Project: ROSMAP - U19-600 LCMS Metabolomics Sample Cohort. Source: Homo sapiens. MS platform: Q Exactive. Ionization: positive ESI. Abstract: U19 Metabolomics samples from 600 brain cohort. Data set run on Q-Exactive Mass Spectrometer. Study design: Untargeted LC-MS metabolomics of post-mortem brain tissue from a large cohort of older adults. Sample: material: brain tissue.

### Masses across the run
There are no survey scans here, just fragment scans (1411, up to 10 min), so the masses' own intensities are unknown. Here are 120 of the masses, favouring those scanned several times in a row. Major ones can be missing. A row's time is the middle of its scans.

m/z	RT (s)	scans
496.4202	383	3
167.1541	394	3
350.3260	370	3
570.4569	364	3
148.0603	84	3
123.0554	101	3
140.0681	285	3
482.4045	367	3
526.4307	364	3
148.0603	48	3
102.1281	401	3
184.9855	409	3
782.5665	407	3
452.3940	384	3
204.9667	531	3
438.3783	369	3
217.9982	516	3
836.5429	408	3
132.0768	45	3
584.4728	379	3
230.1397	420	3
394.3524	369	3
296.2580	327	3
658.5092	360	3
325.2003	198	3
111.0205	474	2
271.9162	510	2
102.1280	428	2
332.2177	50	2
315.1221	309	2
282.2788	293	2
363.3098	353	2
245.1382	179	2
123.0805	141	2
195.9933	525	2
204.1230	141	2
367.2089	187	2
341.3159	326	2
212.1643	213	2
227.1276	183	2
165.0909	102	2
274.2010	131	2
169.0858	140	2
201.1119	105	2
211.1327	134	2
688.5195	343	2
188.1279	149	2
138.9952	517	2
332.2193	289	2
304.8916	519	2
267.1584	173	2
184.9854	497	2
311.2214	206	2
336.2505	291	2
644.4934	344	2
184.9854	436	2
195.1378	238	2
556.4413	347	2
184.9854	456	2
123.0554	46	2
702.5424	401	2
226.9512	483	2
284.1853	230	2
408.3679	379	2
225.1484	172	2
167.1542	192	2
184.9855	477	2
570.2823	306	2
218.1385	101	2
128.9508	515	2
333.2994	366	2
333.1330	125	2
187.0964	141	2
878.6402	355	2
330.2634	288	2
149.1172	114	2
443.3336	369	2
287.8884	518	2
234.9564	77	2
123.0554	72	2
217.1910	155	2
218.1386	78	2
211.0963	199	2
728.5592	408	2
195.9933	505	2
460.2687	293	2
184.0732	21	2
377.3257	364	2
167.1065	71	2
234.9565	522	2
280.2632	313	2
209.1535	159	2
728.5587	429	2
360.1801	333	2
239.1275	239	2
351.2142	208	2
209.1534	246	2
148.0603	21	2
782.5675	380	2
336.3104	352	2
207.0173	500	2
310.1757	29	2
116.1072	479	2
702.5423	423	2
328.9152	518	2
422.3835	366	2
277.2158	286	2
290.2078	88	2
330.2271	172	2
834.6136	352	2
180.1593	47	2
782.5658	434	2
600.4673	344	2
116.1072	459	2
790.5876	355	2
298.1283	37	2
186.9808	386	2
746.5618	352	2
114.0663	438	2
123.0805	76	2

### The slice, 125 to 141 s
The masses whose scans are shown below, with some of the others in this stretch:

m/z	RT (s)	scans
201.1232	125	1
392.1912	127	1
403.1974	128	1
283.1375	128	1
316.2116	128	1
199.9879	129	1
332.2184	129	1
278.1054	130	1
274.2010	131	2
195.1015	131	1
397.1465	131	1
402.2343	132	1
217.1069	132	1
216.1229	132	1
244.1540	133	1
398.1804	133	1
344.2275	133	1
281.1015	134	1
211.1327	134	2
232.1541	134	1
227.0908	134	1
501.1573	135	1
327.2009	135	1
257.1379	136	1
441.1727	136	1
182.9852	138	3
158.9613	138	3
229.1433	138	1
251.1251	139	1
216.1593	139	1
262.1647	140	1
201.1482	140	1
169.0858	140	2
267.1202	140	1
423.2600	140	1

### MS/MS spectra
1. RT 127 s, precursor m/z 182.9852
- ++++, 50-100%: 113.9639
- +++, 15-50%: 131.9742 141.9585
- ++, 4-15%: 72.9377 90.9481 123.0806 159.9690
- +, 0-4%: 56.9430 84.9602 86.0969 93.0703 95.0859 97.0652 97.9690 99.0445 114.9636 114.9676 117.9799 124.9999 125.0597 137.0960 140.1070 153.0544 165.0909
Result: Reads as inorganic or metal-containing ion. Estimated probability 0.80.

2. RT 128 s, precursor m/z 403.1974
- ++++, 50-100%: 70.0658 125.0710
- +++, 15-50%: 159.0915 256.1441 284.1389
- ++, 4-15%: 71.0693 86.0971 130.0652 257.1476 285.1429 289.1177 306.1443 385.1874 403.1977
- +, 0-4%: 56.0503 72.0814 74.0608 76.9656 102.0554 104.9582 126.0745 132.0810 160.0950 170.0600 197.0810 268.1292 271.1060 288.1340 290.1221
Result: [M+H]+ of C20H26N4O5; probably CC(O)C(NC(=O)C(Cc1c[nH]c2ccccc12)NC(=O)C1CCCN1)C(=O)O or a near isomer. Estimated probability 0.75. Likely class: Carboxylic acids and derivatives.
Peaks: 70.0658: C4H8N+; 86.0971: C5H12N+; 125.0710: C6H9N2O+; 130.0652: C9H8N+; 159.0915: C10H11N2+; 256.1441: C15H18N3O+; 284.1389: C16H18N3O2+; 385.1874: C20H25N4O4+ (H2O lost); 403.1977: C20H27N4O5+ (precursor)

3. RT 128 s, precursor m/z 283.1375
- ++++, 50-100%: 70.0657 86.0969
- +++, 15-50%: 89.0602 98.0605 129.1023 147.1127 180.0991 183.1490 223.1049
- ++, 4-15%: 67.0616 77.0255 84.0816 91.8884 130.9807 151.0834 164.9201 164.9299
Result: By mass alone: 147.1127 C6H15N2O2+, 129.1023 C6H13N2O+, 98.0605 C5H8NO+, 89.0602 C4H9O2+, 86.0969 C5H12N+.

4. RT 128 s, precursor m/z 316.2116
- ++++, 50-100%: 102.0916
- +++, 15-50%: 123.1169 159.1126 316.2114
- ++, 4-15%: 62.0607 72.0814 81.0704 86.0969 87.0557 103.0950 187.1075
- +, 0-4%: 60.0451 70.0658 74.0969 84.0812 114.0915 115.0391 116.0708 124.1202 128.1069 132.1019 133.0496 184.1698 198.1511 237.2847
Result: C16H30NO5+; most likely C16H29NO5 as [M+H]+. No structure assigned. Estimated probability 0.87.
Peaks: 62.0607: C2H8NO+; 72.0814: C4H10N+; 81.0704: C6H9+; 86.0969: C5H12N+; 102.0916: C5H12NO+; 123.1169: C9H15+; 316.2114: C16H30NO5+ (precursor)
Ranked candidates for C16H29NO5 [M+H]+: COC(=O)CCC(=O)OCCN1C(C)(C)CC(O)CC1(C)C, p=0.11; CC1(C)CC(OC(=O)CCCC(=O)O)CC(C)(C)N1CCO (in silico), p=0.03; COC(=O)CCC(=O)OC1CC(C)(C)N(CCO)C(C)(C)C1 (in silico), p=0.03; not listed, p=0.83

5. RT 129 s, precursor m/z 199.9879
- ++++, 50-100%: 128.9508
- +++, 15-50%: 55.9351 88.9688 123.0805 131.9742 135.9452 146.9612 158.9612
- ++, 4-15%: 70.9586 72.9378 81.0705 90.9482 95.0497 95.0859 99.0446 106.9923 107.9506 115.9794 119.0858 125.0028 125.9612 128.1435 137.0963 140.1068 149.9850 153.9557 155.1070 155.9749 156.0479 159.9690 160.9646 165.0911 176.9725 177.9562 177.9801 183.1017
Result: Reads as inorganic or metal-containing ion. Estimated probability 0.80.

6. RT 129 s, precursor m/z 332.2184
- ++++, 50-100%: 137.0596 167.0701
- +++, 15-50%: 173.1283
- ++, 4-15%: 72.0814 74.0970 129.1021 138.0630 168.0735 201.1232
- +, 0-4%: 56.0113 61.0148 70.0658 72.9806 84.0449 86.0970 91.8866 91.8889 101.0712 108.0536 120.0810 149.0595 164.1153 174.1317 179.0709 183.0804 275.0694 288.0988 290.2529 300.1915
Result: C15H30N3O5+; most likely C15H29N3O5 as [M+H]+. No structure assigned. Estimated probability 0.87.
Peaks: 72.0814: C4H10N+; 74.0970: C4H12N+; 129.1021: C6H13N2O+; 137.0596: C8H9O2+; 167.0701: C9H11O3+; 173.1283: C8H17N2O2+; 201.1232: C9H17N2O3+
Ranked candidates for C15H29N3O5 [M+H]+: Thr-Val-Leu, CC(C)CC(NC(=O)C(NC(=O)C(N)C(C)O)C(C)C)C(=O)O, p=0.16; Thr-Val-Ile, CCC(C)C(NC(=O)C(NC(=O)C(N)C(C)O)C(C)C)C(=O)O, p=0.09; not listed, p=0.75

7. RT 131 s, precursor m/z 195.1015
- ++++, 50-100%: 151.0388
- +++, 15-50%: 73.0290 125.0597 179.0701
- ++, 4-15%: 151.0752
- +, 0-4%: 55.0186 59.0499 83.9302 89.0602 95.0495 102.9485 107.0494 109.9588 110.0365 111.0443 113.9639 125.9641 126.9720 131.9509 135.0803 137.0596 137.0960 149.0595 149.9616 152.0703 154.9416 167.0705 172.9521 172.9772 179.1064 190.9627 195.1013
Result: C11H15O3+; most likely C11H14O3 as [M+H]+. No structure assigned. Estimated probability 0.73.
Peaks: 73.0290: C3H5O2+; 125.0597: C7H9O2+ (C4H6O lost); 151.0388: C8H7O3+ (C3H8 lost); 151.0752: C9H11O2+ (C2H4O lost); 179.0701: C10H11O3+ (CH4 lost); 195.1013: C11H15O3+ (precursor)

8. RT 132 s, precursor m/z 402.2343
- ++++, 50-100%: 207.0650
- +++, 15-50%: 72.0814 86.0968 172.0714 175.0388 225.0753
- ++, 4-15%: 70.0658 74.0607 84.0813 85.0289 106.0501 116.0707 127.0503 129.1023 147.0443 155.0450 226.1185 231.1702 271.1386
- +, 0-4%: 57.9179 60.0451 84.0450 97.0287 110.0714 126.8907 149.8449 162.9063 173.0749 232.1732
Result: Best ion formula, uncertain: C17H32N5O6+. Estimated probability 0.66.
Peaks: 70.0658: C4H8N+; 72.0814: C4H10N+; 74.0607: C3H8NO+; 84.0813: C5H10N+; 85.0289: C4H5O2+; 86.0968: C5H12N+; 106.0501: C3H8NO3+; 116.0707: C5H10NO2+; 127.0503: C5H7N2O2+; 129.1023: C6H13N2O+; 147.0443: C9H7O2+; 155.0450: C6H7N2O3+; 172.0714: C6H10N3O3+; 175.0388: C10H7O3+; 207.0650: C11H11O4+; 225.0753: C11H13O5+; 226.1185: C10H16N3O3+; 231.1702: C11H23N2O3+

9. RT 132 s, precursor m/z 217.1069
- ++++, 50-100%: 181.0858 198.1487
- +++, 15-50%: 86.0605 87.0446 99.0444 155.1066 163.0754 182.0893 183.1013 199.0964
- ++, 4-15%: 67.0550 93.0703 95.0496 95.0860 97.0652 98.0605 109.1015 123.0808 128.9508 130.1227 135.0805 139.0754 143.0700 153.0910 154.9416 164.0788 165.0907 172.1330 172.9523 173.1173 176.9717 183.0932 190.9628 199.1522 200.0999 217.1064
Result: C10H17O5+; most likely C10H16O5 as [M+H]+. No structure assigned. Estimated probability 0.81.
Peaks: 67.0550: C5H7+; 87.0446: C4H7O2+; 93.0703: C7H9+; 95.0496: C6H7O+; 95.0860: C7H11+; 97.0652: C6H9O+; 99.0444: C5H7O2+; 109.1015: C8H13+; 123.0808: C8H11O+ (C2H6O4 lost); 135.0805: C9H11O+; 139.0754: C8H11O2+ (C2H6O3 lost); 143.0700: C7H11O3+ (C3H6O2 lost); 153.0910: C9H13O2+ (CH2O2 + H2O lost); 155.1066: C9H15O2+ (CH2O3 lost); 163.0754: C10H11O2+ (3 H2O lost); 173.1173: C9H17O3+ (CO2 lost); 181.0858: C10H13O3+ (2 H2O lost); 199.0964: C10H15O4+ (H2O lost); 217.1064: C10H17O5+ (precursor)

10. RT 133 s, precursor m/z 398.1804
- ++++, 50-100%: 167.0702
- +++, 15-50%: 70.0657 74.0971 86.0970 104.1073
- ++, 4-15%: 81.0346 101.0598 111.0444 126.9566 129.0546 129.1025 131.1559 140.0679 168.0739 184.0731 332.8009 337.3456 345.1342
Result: Best ion formula, uncertain: C19H28NO8+. Estimated probability 0.82.
Peaks: 81.0346: C5H5O+; 101.0598: C5H9O2+; 111.0444: C6H7O2+; 129.0546: C6H9O3+; 167.0702: C9H11O3+; 345.1342: C19H21O6+ (2 H2O + NH3 lost)

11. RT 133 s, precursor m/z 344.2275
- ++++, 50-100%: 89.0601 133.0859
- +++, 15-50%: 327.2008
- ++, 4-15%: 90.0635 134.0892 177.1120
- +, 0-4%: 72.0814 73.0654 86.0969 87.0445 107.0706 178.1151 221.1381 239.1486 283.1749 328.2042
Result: C14H30O8, seen as [M+NH4]+; assigned to heptaethylene glycol, OCCOCCOCCOCCOCCOCCOCCO. Estimated probability 0.96. Likely class: Organooxygen compounds.
Peaks: 89.0601: C4H9O2+ (piece *CCOCCO); 133.0859: C6H13O3+ (piece *CCOCCOCCO); 177.1120: C8H17O4+ (piece *CCOCCOCCOCCO)
Ranked candidates for C14H30O8 [M+NH4]+: heptaethylene glycol, OCCOCCOCCOCCOCCOCCOCCO, p=0.96; not listed, p=0.04

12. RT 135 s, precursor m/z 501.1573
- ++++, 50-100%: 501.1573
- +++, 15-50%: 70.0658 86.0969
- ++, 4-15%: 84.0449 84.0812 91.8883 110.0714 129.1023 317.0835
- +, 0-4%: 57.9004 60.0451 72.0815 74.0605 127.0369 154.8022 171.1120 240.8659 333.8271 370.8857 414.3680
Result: By mass alone: 129.1023 C6H13N2O+, 110.0714 C5H8N3+, 86.0969 C5H12N+, 84.0812 C5H10N+, 84.0449 C4H6NO+, 74.0605 C3H8NO+.

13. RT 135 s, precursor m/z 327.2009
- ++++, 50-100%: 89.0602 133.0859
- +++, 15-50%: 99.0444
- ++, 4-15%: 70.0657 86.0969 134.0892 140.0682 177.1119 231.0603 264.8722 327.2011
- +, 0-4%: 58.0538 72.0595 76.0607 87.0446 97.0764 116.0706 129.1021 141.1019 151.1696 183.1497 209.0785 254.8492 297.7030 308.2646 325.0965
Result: Elutes with scan 11, and the two masses fit one molecule, C14H30O8, as [M+NH4]+ there and [M+H]+ here. Tentatively heptaethylene glycol, OCCOCCOCCOCCOCCOCCOCCO (C14H30O8, [M+H]+). This scan alone may not settle the call. Estimated probability 0.67.
Peaks: 89.0602: C4H9O2+; 99.0444: C5H7O2+; 133.0859: C6H13O3+; 177.1119: C8H17O4+; 327.2011: C14H31O8+ (precursor)
Ranked candidates for C14H30O8 [M+H]+: heptaethylene glycol, OCCOCCOCCOCCOCCOCCOCCO, p=0.67; not listed, p=0.33

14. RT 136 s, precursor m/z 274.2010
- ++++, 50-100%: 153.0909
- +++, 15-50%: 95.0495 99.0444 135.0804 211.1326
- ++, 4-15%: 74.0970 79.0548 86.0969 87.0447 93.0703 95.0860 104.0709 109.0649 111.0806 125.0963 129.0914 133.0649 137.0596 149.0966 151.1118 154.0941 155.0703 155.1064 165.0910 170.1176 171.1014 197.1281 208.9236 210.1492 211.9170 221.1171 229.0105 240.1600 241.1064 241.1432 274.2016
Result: Best ion formula, uncertain: C14H28NO4+. Estimated probability 0.72.
Peaks: 79.0548: C6H7+; 87.0447: C4H7O2+; 93.0703: C7H9+; 95.0495: C6H7O+; 95.0860: C7H11+; 99.0444: C5H7O2+; 109.0649: C7H9O+; 111.0806: C7H11O+; 125.0963: C8H13O+; 129.0914: C7H13O2+; 133.0649: C9H9O+; 135.0804: C9H11O+; 137.0596: C8H9O2+; 149.0966: C10H13O+; 155.1064: C9H15O2+; 170.1176: C9H16NO2+; 171.1014: C9H15O3+; 210.1492: C12H20NO2+; 211.1326: C12H19O3+; 240.1600: C13H22NO3+; 274.2016: C14H28NO4+ (precursor)

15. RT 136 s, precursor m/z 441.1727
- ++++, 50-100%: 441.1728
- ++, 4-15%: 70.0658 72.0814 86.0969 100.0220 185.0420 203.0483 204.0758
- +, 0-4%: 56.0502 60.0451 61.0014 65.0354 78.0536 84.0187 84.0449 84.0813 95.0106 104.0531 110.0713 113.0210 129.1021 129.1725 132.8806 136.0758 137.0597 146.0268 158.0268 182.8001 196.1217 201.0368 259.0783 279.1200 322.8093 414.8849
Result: Losses from the precursor: C6H10O5 to 279.1200. By mass alone: 136.0758 C8H10NO+, 129.1021 C6H13N2O+, 110.0713 C5H8N3+, 86.0969 C5H12N+, 84.0813 C5H10N+, 84.0449 C4H6NO+.

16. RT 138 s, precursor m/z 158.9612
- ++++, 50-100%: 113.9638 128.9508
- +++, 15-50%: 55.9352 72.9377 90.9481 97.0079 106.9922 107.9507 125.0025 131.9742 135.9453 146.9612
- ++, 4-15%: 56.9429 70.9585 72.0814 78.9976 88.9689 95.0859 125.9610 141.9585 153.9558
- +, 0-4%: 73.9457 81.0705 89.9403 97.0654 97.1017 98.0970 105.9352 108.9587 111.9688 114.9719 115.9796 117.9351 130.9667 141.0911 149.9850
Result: Reads as inorganic or metal-containing ion. Estimated probability 0.80.

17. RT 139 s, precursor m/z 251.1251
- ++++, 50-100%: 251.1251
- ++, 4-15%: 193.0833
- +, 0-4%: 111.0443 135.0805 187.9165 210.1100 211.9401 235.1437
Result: Best ion formula, uncertain: C12H20NaO4+. Estimated probability 0.74.
Peaks: 111.0443: C6H7O2+; 135.0805: C9H11O+; 193.0833: C9H14NaO3+ (C3H6O lost); 251.1251: C12H20NaO4+ (precursor)

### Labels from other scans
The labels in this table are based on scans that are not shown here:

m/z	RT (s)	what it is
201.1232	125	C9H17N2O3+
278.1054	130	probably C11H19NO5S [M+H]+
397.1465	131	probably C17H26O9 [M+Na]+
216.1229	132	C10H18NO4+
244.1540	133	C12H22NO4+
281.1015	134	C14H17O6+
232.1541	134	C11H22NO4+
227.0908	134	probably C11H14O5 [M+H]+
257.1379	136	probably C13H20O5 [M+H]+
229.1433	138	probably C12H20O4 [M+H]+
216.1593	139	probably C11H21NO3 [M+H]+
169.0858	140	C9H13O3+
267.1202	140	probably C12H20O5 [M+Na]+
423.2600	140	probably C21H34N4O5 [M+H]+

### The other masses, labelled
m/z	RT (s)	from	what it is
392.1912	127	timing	probably [M+NH4]+ of the molecule that gives 397.1465 (C17H26O9)
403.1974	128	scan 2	likely CC(O)C(NC(=O)C(Cc1c[nH]c2ccccc12)NC(=O)C1CCCN1)C(=O)O or an isomer, C20H26N4O5 [M+H]+
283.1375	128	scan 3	unassigned
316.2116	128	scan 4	probably C16H29NO5 [M+H]+
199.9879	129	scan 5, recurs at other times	probably an inorganic or metal-containing ion (perhaps background, or a peak's tail)
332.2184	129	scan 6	probably C15H29N3O5 [M+H]+
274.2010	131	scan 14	tentatively C14H28NO4+
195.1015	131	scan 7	probably C11H14O3 [M+H]+
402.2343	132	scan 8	tentatively C17H32N5O6+
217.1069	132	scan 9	probably C10H16O5 [M+H]+
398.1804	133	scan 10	tentatively C19H28NO8+
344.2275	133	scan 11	heptaethylene glycol, C14H30O8 [M+NH4]+, usually a lab contaminant
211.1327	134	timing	probably [M+H-H2O]+ of the molecule that gives 229.1433 (C12H20O4)
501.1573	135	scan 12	unassigned
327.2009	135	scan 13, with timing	probably [M+H]+ of the molecule that gives 344.2275 (heptaethylene glycol), usually a lab contaminant
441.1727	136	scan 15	unassigned
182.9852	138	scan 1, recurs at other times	probably an inorganic or metal-containing ion (perhaps background, or a peak's tail)
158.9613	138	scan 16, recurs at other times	probably an inorganic or metal-containing ion (perhaps background, or a peak's tail)
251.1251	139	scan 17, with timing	probably [M+Na]+ of the molecule that gives 229.1433 (C12H20O4)
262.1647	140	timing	probably [M+NH4]+ of the molecule that gives 267.1202 (C12H20O5)
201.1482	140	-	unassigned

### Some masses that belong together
- At 131 s, 2 masses probably come from one molecule, C17H26O9: 397.1465 [M+Na]+ and 392.1912 [M+NH4]+.
- At 133 s, 2 masses probably come from one molecule, heptaethylene glycol (C14H30O8), usually a lab contaminant: 344.2275 [M+NH4]+ and 327.2009 [M+H]+.
- At 138 s, 3 masses probably come from one molecule, C12H20O4: 229.1433 [M+H]+, 251.1251 [M+Na]+ and 211.1327 [M+H-H2O]+.
- At 140 s, 2 masses probably come from one molecule, C12H20O5: 267.1202 [M+Na]+ and 262.1647 [M+NH4]+.